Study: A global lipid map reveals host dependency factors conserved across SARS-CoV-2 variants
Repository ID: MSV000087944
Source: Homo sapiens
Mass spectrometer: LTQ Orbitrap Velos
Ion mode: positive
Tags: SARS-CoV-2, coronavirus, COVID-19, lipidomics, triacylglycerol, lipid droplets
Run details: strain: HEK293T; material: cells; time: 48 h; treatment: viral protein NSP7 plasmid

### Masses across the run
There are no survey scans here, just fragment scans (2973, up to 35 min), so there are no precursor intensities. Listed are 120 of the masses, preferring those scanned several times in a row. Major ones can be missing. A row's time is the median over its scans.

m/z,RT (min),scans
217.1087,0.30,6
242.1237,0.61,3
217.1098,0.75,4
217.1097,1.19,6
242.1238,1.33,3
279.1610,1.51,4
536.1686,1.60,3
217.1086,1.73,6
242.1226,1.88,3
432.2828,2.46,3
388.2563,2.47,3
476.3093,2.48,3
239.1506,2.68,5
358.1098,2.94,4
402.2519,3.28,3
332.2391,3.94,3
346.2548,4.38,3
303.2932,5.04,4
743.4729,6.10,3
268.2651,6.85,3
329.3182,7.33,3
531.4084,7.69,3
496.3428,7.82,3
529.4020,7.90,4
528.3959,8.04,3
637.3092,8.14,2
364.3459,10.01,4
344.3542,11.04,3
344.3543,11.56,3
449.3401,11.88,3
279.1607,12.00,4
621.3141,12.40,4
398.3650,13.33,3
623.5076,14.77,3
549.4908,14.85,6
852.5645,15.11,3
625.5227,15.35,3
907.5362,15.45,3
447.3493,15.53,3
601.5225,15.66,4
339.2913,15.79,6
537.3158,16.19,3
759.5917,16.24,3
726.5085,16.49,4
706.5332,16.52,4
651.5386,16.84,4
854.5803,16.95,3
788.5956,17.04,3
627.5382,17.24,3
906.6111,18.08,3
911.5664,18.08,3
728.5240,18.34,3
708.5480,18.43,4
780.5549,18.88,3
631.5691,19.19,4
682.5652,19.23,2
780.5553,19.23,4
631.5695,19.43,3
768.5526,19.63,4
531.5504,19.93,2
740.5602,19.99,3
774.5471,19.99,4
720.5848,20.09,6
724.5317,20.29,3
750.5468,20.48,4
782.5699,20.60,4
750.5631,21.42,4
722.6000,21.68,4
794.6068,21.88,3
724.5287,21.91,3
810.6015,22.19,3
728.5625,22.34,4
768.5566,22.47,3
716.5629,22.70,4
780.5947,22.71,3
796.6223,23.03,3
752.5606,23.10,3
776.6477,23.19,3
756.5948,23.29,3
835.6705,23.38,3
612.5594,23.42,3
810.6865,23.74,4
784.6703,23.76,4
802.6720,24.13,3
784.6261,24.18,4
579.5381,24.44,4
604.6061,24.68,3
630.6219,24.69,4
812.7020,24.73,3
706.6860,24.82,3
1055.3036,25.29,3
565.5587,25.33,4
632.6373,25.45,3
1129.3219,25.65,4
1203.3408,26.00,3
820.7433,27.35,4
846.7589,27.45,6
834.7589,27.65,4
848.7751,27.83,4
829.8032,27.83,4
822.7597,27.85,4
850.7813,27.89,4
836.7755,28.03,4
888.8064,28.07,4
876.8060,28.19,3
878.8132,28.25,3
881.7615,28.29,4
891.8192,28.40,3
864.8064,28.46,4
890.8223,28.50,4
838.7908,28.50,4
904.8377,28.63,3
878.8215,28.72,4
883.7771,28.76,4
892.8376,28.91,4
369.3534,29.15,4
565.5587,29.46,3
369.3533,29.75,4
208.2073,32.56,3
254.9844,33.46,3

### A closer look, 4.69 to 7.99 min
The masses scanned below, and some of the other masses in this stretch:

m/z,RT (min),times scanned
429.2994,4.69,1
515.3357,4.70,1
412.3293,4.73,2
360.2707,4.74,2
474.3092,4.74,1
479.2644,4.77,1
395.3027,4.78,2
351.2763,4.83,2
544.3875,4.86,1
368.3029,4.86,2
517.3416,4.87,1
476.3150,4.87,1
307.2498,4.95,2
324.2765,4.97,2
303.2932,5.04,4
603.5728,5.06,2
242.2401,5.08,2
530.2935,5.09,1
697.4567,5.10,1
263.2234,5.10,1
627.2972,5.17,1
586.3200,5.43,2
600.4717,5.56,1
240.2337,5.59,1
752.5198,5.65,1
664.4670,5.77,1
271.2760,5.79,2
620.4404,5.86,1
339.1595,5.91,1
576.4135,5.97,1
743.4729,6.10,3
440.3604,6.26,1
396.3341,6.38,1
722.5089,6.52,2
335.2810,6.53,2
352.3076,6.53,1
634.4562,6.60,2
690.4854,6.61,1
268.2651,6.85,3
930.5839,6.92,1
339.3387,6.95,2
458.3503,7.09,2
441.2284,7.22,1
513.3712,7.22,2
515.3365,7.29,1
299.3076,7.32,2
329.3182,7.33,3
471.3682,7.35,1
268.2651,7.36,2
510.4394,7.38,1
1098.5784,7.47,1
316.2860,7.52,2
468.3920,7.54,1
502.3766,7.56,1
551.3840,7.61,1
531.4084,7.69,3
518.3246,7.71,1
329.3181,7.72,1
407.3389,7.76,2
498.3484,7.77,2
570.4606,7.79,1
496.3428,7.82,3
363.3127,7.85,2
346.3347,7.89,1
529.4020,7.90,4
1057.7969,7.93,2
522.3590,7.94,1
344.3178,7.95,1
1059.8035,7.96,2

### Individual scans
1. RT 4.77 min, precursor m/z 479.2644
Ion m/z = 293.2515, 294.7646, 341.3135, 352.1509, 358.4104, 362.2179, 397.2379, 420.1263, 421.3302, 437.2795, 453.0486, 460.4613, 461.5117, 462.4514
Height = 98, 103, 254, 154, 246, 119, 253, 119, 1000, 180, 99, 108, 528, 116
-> Composition C24H40NaO8+; not identified further. Another ion of the same compound would help confirm this.

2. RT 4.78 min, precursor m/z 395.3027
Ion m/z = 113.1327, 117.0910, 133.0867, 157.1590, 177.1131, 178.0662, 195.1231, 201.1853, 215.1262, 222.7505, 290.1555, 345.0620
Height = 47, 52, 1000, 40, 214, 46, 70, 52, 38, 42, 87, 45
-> Likely formula C20H42O7 ([M+H]+, ion C20H43O7+). Class: Organooxygen compounds.
Structure candidates for C20H42O7 [M+H]+, most likely first:
CCCCCCCCOCCOCCOCCOCCOCCOCCO 41%
not listed 59%
Peaks:
113.1327 C8H17+
117.0910 C6H13O2+
133.0867 C6H13O3+
157.1590 C10H21O+
177.1131 C8H17O4+
195.1231 C8H19O5+
201.1853 C12H25O2+ (C8H18O5 lost)

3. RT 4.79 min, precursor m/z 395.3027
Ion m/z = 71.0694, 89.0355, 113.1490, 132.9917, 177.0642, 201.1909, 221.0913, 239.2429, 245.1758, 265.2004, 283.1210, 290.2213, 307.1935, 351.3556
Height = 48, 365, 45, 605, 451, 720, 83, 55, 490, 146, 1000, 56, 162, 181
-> Best ion formula, uncertain: C20H43O7+. This scan alone may not settle the call. Some main peaks are unassigned, so the spectrum may be mixed.

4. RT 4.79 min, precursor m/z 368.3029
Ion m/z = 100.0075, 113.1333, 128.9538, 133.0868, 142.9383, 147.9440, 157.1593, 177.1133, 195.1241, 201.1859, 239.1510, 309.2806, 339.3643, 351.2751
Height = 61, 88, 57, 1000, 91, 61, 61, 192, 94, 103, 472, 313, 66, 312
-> Likely formula C18H38O6 ([M+NH4]+, ion C18H42NO6+). Class: Organooxygen compounds.
Structure candidates for C18H38O6 [M+NH4]+, most likely first:
3,6,9,12,15-Pentaoxatricosan-1-ol, CCCCCCCCOCCOCCOCCOCCOCCO 44%
CC(C)CCCCCOCCOCCOCCOCCOCCO 8%
CCCCC(C)CCOCCOCCOCCOCCOCCO 8%
CCC(C)CCCCOCCOCCOCCOCCOCCO 5%
not listed 35%
Peaks:
113.1333 C8H17+
133.0868 C6H13O3+
157.1593 C10H21O+
177.1133 C8H17O4+
195.1241 C8H19O5+ (C10H23NO lost)
201.1859 C12H25O2+
239.1510 C10H23O6+ (C8H19N lost)
351.2751 C18H39O6+ (NH3 lost)

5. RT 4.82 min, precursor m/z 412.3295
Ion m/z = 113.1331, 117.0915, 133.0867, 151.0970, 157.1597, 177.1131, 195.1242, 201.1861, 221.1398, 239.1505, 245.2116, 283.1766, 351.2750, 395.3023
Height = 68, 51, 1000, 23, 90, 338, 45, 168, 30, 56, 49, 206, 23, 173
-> Comes out with scan 2, and together they fit one molecule, C20H42O7, as [M+H]+ there and [M+NH4]+ here. Tentatively CCCCCCCCOCCOCCOCCOCCOCCOCCO (C20H42O7, [M+NH4]+). Class: Organooxygen compounds.
Structure candidates for C20H42O7 [M+NH4]+, most likely first:
CCCCCCCCOCCOCCOCCOCCOCCOCCO 54%
not listed 46%
Peaks:
113.1331 C8H17+
117.0915 C6H13O2+
133.0867 C6H13O3+
157.1597 C10H21O+
177.1131 C8H17O4+
195.1242 C8H19O5+
201.1861 C12H25O2+
239.1505 C10H23O6+ (C10H23NO lost)
283.1766 C12H27O7+ (C8H19N lost)
395.3023 C20H43O7+ (NH3 lost)

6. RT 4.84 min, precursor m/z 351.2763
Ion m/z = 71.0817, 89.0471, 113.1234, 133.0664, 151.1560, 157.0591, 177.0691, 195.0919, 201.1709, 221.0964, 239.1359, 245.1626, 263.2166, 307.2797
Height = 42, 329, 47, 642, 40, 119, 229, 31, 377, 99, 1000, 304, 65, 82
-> Comes out with scan 4, and together they fit one molecule, C18H38O6, as [M+NH4]+ there and [M+H]+ here. That would make the ion C18H39O6+.

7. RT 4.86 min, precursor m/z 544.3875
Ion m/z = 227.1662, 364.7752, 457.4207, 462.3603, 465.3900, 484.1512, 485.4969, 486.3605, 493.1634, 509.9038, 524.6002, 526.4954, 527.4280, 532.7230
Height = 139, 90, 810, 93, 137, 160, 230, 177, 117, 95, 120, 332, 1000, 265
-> Best ion formula, uncertain: C29H54NO8+. This scan alone may not settle the call. Some main peaks are unassigned, so the spectrum may be mixed.

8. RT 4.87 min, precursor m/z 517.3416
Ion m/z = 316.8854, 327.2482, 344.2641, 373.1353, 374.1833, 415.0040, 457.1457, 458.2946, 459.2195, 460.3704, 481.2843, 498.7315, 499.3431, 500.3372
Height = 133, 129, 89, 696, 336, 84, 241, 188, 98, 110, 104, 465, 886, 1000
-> Best ion formula, uncertain: C28H45N4O5+. This scan alone may not settle the call. Some main peaks are unassigned, so the spectrum may be mixed.

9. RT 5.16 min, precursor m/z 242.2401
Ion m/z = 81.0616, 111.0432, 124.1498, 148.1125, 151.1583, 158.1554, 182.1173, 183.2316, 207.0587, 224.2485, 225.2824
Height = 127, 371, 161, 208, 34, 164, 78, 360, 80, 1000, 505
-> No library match. No confident formula.

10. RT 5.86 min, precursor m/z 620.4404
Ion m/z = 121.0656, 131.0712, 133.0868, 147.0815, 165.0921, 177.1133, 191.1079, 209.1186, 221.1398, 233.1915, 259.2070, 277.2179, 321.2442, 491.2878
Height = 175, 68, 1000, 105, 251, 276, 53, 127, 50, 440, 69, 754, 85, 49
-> Likely formula C32H58O10 ([M+NH4]+, ion C32H62NO10+). Class: Benzene and substituted derivatives.
Structure candidates for C32H58O10 [M+NH4]+, most likely first:
Igepal CA, CC(C)(C)CC(C)(C)c1ccc(OCCOCCOCCOCCOCCOCCOCCOCCOCCO)cc1 44%
CCCCCCCCc1ccc(OCCOCCOCCOCCOCCOCCOCCOCCOCCO)cc1 14%
not listed 42%
Peaks:
121.0656 C8H9O+
131.0712 C6H11O3+
133.0868 C6H13O3+
147.0815 C10H11O+
165.0921 C10H13O2+
177.1133 C8H17O4+
191.1079 C12H15O2+
209.1186 C12H17O3+
221.1398 C10H21O5+
233.1915 C16H25O+
259.2070 C18H27O+
277.2179 C18H29O2+
321.2442 C20H33O3+
491.2878 C24H43O10+ (C8H19N lost)

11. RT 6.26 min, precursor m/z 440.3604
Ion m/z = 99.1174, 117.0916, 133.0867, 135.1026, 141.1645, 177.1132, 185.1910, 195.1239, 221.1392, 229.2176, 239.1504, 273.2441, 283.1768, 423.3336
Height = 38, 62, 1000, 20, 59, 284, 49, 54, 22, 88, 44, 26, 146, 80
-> Likely formula C22H46O7 ([M+NH4]+, ion C22H50NO7+). Class: Organooxygen compounds.
Structure candidates for C22H46O7 [M+NH4]+, most likely first:
CCCCCCCCCCOCCOCCOCCOCCOCCOCCO 48%
CC(C)CCCCCCCOCCOCCOCCOCCOCCOCCO 5%
not listed 47%
Peaks:
117.0916 C6H13O2+
133.0867 C6H13O3+
141.1645 C10H21+
177.1132 C8H17O4+
185.1910 C12H25O+
195.1239 C8H19O5+
229.2176 C14H29O2+
239.1504 C10H23O6+
283.1768 C12H27O7+ (C10H23N lost)
423.3336 C22H47O7+ (NH3 lost)

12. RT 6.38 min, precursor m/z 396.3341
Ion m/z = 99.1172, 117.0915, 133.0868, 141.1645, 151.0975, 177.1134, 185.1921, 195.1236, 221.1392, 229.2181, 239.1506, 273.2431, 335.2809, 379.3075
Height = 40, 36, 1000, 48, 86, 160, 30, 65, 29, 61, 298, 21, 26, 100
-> Likely formula C20H42O6 ([M+NH4]+, ion C20H46NO6+). Class: Organooxygen compounds.
Structure candidates for C20H42O6 [M+NH4]+, most likely first:
2-[2-[2-[2-(2-decoxyethoxy)ethoxy]ethoxy]ethoxy]ethanol, CCCCCCCCCCOCCOCCOCCOCCOCCO 46%
CCCCCC(C)CCCOCCOCCOCCOCCOCCO 5%
CCCCCCC(C)CCOCCOCCOCCOCCOCCO 5%
CC(C)CCCCCCCOCCOCCOCCOCCOCCO 4%
CCCCCCCC(C)COCCOCCOCCOCCOCCO 3%
not listed 37%
Peaks:
133.0868 C6H13O3+
141.1645 C10H21+
151.0975 C6H15O4+
177.1134 C8H17O4+
195.1236 C8H19O5+
239.1506 C10H23O6+ (C10H23N lost)
379.3075 C20H43O6+ (NH3 lost)

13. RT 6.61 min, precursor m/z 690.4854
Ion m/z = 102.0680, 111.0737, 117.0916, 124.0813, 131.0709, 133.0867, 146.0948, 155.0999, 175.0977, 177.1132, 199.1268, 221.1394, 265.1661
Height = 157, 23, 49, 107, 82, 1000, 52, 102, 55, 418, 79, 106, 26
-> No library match. No confident formula. Small ions: 133.0867 C6H13O3+, 131.0709 C6H11O3+. Often a marker: 133.0867 (polyethylene glycol unit); isomers are possible.

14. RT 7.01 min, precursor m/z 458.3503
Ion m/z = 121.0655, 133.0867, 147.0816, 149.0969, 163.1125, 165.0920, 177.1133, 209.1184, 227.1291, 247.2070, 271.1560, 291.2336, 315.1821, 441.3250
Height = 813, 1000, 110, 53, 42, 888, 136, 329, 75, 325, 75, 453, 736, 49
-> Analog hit: MG 18:3 | [M+NH4]+ | delta +88.0524 | +C4H8O2. That gives C25H44O6 ([M+NH4]+). The scaffold is a hypothesis.
Peaks:
121.0655 C8H9O+
147.0816 C10H11O+
165.0920 C10H13O2+
209.1184 C12H17O3+
227.1291 C12H19O4+
247.2070 C17H27O+
271.1560 C14H23O5+ (C11H25NO lost)
315.1821 C16H27O6+ (C9H21N lost)

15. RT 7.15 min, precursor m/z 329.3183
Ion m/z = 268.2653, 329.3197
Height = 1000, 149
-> Composition C19H41N2O2+; not identified further.
Structure candidates for C19H40N2O2 [M+H]+, most likely first:
N,N-dimethyl-3-(tetradecanoylamino)propan-1-amine oxide, CCCCCCCCCCCCCC(=O)NCCC[N+](C)(C)[O-] 28%
not listed 72%
Peaks:
268.2653 C17H34NO+ (C2H7NO lost)
329.3197 C19H41N2O2+ precursor

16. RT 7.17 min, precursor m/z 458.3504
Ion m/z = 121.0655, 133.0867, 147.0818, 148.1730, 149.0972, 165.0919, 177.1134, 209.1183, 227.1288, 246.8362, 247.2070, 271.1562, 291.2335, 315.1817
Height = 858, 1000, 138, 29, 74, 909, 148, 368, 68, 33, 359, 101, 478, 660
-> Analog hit: MG 18:3 | [M+NH4]+ | delta +88.0524 | +C4H8O2. Ion C25H48NO6+, neutral C25H44O6. The formula is firmer than the structure.
Peaks:
121.0655 C8H9O+
147.0818 C10H11O+
165.0919 C10H13O2+
209.1183 C12H17O3+
227.1288 C12H19O4+
247.2070 C17H27O+
271.1562 C14H23O5+ (C11H25NO lost)
315.1817 C16H27O6+ (C9H21N lost)

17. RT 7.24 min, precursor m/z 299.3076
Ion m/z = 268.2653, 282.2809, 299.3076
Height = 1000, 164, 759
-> Likely formula C18H38N2O ([M+H]+, ion C18H39N2O+).
Structure candidates for C18H38N2O [M+H]+, most likely first:
N-[3-(methylamino)propyl]tetradecanamide, CCCCCCCCCCCCCC(=O)NCCCNC 35%
not listed 65%
Peaks:
268.2653 C17H34NO+ (CH5N lost)
282.2809 C18H36NO+ (NH3 lost)
299.3076 C18H39N2O+ precursor

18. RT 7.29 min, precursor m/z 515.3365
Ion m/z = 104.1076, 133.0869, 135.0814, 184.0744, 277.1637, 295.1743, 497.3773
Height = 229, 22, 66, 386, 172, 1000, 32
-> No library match. No confident formula. Small ions: 135.0814 C9H11O+, 104.1076 C5H14NO+. Often a marker: 104.1076 (choline); isomers are possible.

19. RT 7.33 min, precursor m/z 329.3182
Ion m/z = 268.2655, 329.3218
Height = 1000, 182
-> Composition C19H41N2O2+; not identified further.
Structure candidates for C19H40N2O2 [M+H]+, most likely first:
N,N-dimethyl-3-(tetradecanoylamino)propan-1-amine oxide, CCCCCCCCCCCCCC(=O)NCCC[N+](C)(C)[O-] 28%
not listed 72%
Peaks:
268.2655 C17H34NO+ (C2H7NO lost)
329.3218 C19H41N2O2+ precursor

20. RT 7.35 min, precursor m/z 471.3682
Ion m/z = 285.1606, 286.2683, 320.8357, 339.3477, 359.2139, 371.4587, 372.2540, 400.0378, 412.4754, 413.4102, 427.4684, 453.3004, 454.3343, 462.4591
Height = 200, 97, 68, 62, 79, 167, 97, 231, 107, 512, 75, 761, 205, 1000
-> Composition C25H52NaO6+; not identified further. Another ion of the same compound would help confirm this.

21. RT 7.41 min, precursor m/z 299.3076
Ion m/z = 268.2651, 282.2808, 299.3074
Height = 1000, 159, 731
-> Likely formula C18H38N2O ([M+H]+, ion C18H39N2O+).
Structure candidates for C18H38N2O [M+H]+, most likely first:
N-[3-(methylamino)propyl]tetradecanamide, CCCCCCCCCCCCCC(=O)NCCCNC 44%
not listed 56%
Peaks:
268.2651 C17H34NO+ (CH5N lost)
282.2808 C18H36NO+ (NH3 lost)
299.3074 C18H39N2O+ precursor

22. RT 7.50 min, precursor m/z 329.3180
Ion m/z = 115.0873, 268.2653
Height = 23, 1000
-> Composition C19H41N2O2+; not identified further.
Structure candidates for C19H40N2O2 [M+H]+, most likely first:
N,N-dimethyl-3-(tetradecanoylamino)propan-1-amine oxide, CCCCCCCCCCCCCC(=O)NCCC[N+](C)(C)[O-] 28%
not listed 72%
Peaks:
268.2653 C17H34NO+ (C2H7NO lost)

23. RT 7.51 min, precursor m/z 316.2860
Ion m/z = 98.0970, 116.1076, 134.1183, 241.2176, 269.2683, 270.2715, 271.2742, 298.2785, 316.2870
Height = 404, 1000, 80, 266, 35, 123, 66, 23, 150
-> Likely formula C18H37NO3 ([M+H]+, ion C18H38NO3+). Class: Fatty Acyls.
Structure candidates for C18H37NO3 [M+H]+, most likely first:
N,N-bis(2-hydroxypropyl)dodecanamide, CCCCCCCCCCCC(=O)N(CC(C)O)CC(C)O 24%
not listed 76%
Peaks:
98.0970 C6H12N+
116.1076 C6H14NO+
134.1183 C6H16NO2+ (C12H22O lost)
241.2176 C15H29O2+ (C3H9NO lost)
316.2870 C18H38NO3+ precursor

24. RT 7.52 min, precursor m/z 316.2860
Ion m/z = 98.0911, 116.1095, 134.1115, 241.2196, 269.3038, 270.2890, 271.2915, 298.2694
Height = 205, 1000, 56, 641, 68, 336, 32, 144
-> Composition C18H38NO3+; not identified further. Some main peaks are unassigned, so the spectrum may be mixed.

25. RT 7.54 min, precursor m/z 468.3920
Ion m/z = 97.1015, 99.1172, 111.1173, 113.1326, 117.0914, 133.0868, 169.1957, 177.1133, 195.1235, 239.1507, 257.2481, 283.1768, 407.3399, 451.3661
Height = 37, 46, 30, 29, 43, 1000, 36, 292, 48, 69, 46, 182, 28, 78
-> Likely formula C24H50O7 ([M+NH4]+, ion C24H54NO7+). Class: Organooxygen compounds.
Structure candidates for C24H50O7 [M+NH4]+, most likely first:
Hexaethylene glycol monododecyl ether, CCCCCCCCCCCCOCCOCCOCCOCCOCCOCCO 55%
not listed 45%
Peaks:
99.1172 C7H15+
117.0914 C6H13O2+
195.1235 C8H19O5+
239.1507 C10H23O6+
257.2481 C16H33O2+
283.1768 C12H27O7+ (C12H27N lost)
451.3661 C24H51O7+ (NH3 lost)

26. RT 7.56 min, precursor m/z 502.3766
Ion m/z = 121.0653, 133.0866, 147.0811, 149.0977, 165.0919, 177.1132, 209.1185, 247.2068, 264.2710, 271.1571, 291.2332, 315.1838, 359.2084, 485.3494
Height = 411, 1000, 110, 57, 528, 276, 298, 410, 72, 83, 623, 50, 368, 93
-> Composition C27H52NO7+; not identified further. Class: Benzene and substituted derivatives.
Peaks:
121.0653 C8H9O+
147.0811 C10H11O+
149.0977 C10H13O+
165.0919 C10H13O2+
209.1185 C12H17O3+
247.2068 C17H27O+
264.2710 C18H34N+
359.2084 C18H31O7+ (C9H21N lost)
485.3494 C27H49O7+ (NH3 lost)

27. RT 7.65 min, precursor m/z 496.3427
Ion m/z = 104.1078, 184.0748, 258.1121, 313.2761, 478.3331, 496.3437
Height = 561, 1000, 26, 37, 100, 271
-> LPC 16:0, C24H50NO7P, [M+H]+; lysophosphatidylcholine by its class-specific fragments.
Peaks:
104.1078 C5H14NO+
184.0748 C5H15NO4P+
478.3331 C24H49NO6P+ (H2O lost)
496.3437 C24H51NO7P+ precursor

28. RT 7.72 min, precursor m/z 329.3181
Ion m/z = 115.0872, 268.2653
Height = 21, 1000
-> Composition C19H41N2O2+; not identified further.
Structure candidates for C19H40N2O2 [M+H]+, most likely first:
N,N-dimethyl-3-(tetradecanoylamino)propan-1-amine oxide, CCCCCCCCCCCCCC(=O)NCCC[N+](C)(C)[O-] 34%
not listed 66%
Peaks:
268.2653 C17H34NO+ (C2H7NO lost)

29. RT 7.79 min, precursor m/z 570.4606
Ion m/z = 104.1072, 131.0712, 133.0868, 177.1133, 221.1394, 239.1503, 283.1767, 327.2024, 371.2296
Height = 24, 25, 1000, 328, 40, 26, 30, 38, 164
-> Likely formula C29H60O9 ([M+NH4]+, ion C29H64NO9+). Class: Organooxygen compounds.
Structure candidates for C29H60O9 [M+NH4]+, most likely first:
CCCCCCCCCCCC(C)OCCOCCOCCOCCOCCOCCOCCOCCO 27%
CCCCCCCCCCCCCOCCOCCOCCOCCOCCOCCOCCOCCO 18%
not listed 55%
Peaks:
133.0868 C6H13O3+
177.1133 C8H17O4+
371.2296 C16H35O9+ (C13H29N lost)

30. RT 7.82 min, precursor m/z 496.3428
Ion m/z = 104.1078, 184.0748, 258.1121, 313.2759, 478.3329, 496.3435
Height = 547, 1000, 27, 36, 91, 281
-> Level 3: LPC 16:0 | C24H50NO7P | [M+H]+.
Peaks:
104.1078 C5H14NO+
184.0748 C5H15NO4P+
478.3329 C24H49NO6P+ (H2O lost)
496.3435 C24H51NO7P+ precursor

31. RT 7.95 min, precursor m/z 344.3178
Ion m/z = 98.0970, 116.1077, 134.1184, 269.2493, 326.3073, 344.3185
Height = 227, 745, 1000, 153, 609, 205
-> Likely formula C20H41NO3 ([M+H]+, ion C20H42NO3+). Class: Fatty Acyls.
Structure candidates for C20H41NO3 [M+H]+, most likely first:
N,N-bis(2-hydroxypropyl)tetradecanamide, CCCCCCCCCCCCCC(=O)N(CC(C)O)CC(C)O 48%
not listed 52%
Peaks:
98.0970 C6H12N+
116.1077 C6H14NO+
134.1184 C6H16NO2+
269.2493 C17H33O2+ (C3H9NO lost)
326.3073 C20H40NO2+ (H2O lost)
344.3185 C20H42NO3+ precursor

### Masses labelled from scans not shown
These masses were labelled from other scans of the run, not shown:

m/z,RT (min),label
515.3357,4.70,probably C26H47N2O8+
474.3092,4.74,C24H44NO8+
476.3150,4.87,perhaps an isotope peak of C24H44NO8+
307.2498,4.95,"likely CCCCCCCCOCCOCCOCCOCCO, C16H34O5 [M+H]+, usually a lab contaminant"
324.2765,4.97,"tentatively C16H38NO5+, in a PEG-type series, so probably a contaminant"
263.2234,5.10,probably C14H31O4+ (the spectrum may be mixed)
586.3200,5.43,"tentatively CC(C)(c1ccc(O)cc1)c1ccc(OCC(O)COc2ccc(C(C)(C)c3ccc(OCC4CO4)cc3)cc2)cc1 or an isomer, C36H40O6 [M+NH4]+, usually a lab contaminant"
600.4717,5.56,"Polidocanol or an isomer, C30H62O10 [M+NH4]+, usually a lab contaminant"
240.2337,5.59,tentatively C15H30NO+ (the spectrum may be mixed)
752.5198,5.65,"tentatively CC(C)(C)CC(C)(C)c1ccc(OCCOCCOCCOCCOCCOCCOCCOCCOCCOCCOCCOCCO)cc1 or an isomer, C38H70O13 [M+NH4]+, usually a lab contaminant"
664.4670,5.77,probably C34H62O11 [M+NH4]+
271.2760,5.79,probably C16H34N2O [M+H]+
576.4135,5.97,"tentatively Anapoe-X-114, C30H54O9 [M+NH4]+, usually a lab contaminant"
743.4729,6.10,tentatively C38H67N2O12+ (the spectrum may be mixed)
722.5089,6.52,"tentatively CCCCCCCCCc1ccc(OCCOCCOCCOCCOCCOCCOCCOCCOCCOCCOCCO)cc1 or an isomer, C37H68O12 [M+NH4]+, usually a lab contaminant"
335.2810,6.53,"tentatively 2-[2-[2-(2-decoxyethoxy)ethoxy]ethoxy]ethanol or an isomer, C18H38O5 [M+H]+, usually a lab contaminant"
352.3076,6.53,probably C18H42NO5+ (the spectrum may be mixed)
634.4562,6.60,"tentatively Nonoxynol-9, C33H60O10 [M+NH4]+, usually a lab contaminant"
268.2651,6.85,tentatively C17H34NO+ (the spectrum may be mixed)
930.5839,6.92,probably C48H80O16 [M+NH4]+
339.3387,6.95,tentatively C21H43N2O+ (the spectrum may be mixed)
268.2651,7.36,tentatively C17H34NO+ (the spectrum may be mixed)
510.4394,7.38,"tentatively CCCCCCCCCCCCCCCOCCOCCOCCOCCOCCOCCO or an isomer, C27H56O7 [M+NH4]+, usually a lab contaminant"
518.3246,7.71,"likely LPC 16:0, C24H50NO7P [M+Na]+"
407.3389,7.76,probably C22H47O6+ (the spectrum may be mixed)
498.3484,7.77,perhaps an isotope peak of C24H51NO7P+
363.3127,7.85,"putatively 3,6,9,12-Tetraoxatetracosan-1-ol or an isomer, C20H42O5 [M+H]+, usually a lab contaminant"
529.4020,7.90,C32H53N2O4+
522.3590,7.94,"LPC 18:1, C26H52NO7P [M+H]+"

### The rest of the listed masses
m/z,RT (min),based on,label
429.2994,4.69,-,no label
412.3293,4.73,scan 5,"tentatively CCCCCCCCOCCOCCOCCOCCOCCOCCO, C20H42O7 [M+NH4]+, usually a lab contaminant"
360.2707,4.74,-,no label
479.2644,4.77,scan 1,probably C24H40NaO8+
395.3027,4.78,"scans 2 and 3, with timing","probably [M+H]+ of the molecule that gives 412.3293 (tentatively CCCCCCCCOCCOCCOCCOCCOCCOCCO), usually a lab contaminant"
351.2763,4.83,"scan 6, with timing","probably [M+H]+ of the molecule that gives 368.3029 (C18H38O6), in a PEG-type series, so probably a contaminant"
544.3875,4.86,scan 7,tentatively C29H54NO8+ (the spectrum may be mixed)
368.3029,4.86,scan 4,"probably C18H38O6 [M+NH4]+, in a PEG-type series, so probably a contaminant"
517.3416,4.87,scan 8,tentatively C28H45N4O5+ (the spectrum may be mixed)
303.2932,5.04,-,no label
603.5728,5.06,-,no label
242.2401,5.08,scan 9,no label
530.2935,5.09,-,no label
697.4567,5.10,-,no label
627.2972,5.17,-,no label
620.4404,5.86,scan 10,probably C32H58O10 [M+NH4]+
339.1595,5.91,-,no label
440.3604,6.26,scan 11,probably C22H46O7 [M+NH4]+
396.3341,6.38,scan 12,probably C20H42O6 [M+NH4]+
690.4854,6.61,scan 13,no label
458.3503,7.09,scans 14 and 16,probably C25H44O6 [M+NH4]+
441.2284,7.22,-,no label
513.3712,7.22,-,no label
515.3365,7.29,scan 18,no label
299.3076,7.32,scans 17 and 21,probably C18H38N2O [M+H]+
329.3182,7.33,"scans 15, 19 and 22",C19H41N2O2+
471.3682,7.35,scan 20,probably C25H52NaO6+
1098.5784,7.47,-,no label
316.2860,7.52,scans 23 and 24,probably C18H37NO3 [M+H]+
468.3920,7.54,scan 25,probably C24H50O7 [M+NH4]+
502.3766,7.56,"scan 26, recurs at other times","C27H52NO7+ (perhaps background, or a peak's tail)"
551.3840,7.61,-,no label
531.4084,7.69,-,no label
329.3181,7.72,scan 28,C19H41N2O2+
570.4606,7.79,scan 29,probably C29H60O9 [M+NH4]+
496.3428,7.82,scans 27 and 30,"LPC 16:0, C24H50NO7P [M+H]+"
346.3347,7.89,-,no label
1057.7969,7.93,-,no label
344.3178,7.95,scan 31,probably C20H41NO3 [M+H]+
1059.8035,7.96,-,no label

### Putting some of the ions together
- At 4.73 min, 2 masses probably come from one molecule, tentatively CCCCCCCCOCCOCCOCCOCCOCCOCCO (C20H42O7), usually a lab contaminant: 412.3293 [M+NH4]+ and 395.3027 [M+H]+.
- At 4.86 min, 2 masses probably come from one molecule, C18H38O6, in a PEG-type series, so probably a contaminant: 368.3029 [M+NH4]+ and 351.2763 [M+H]+.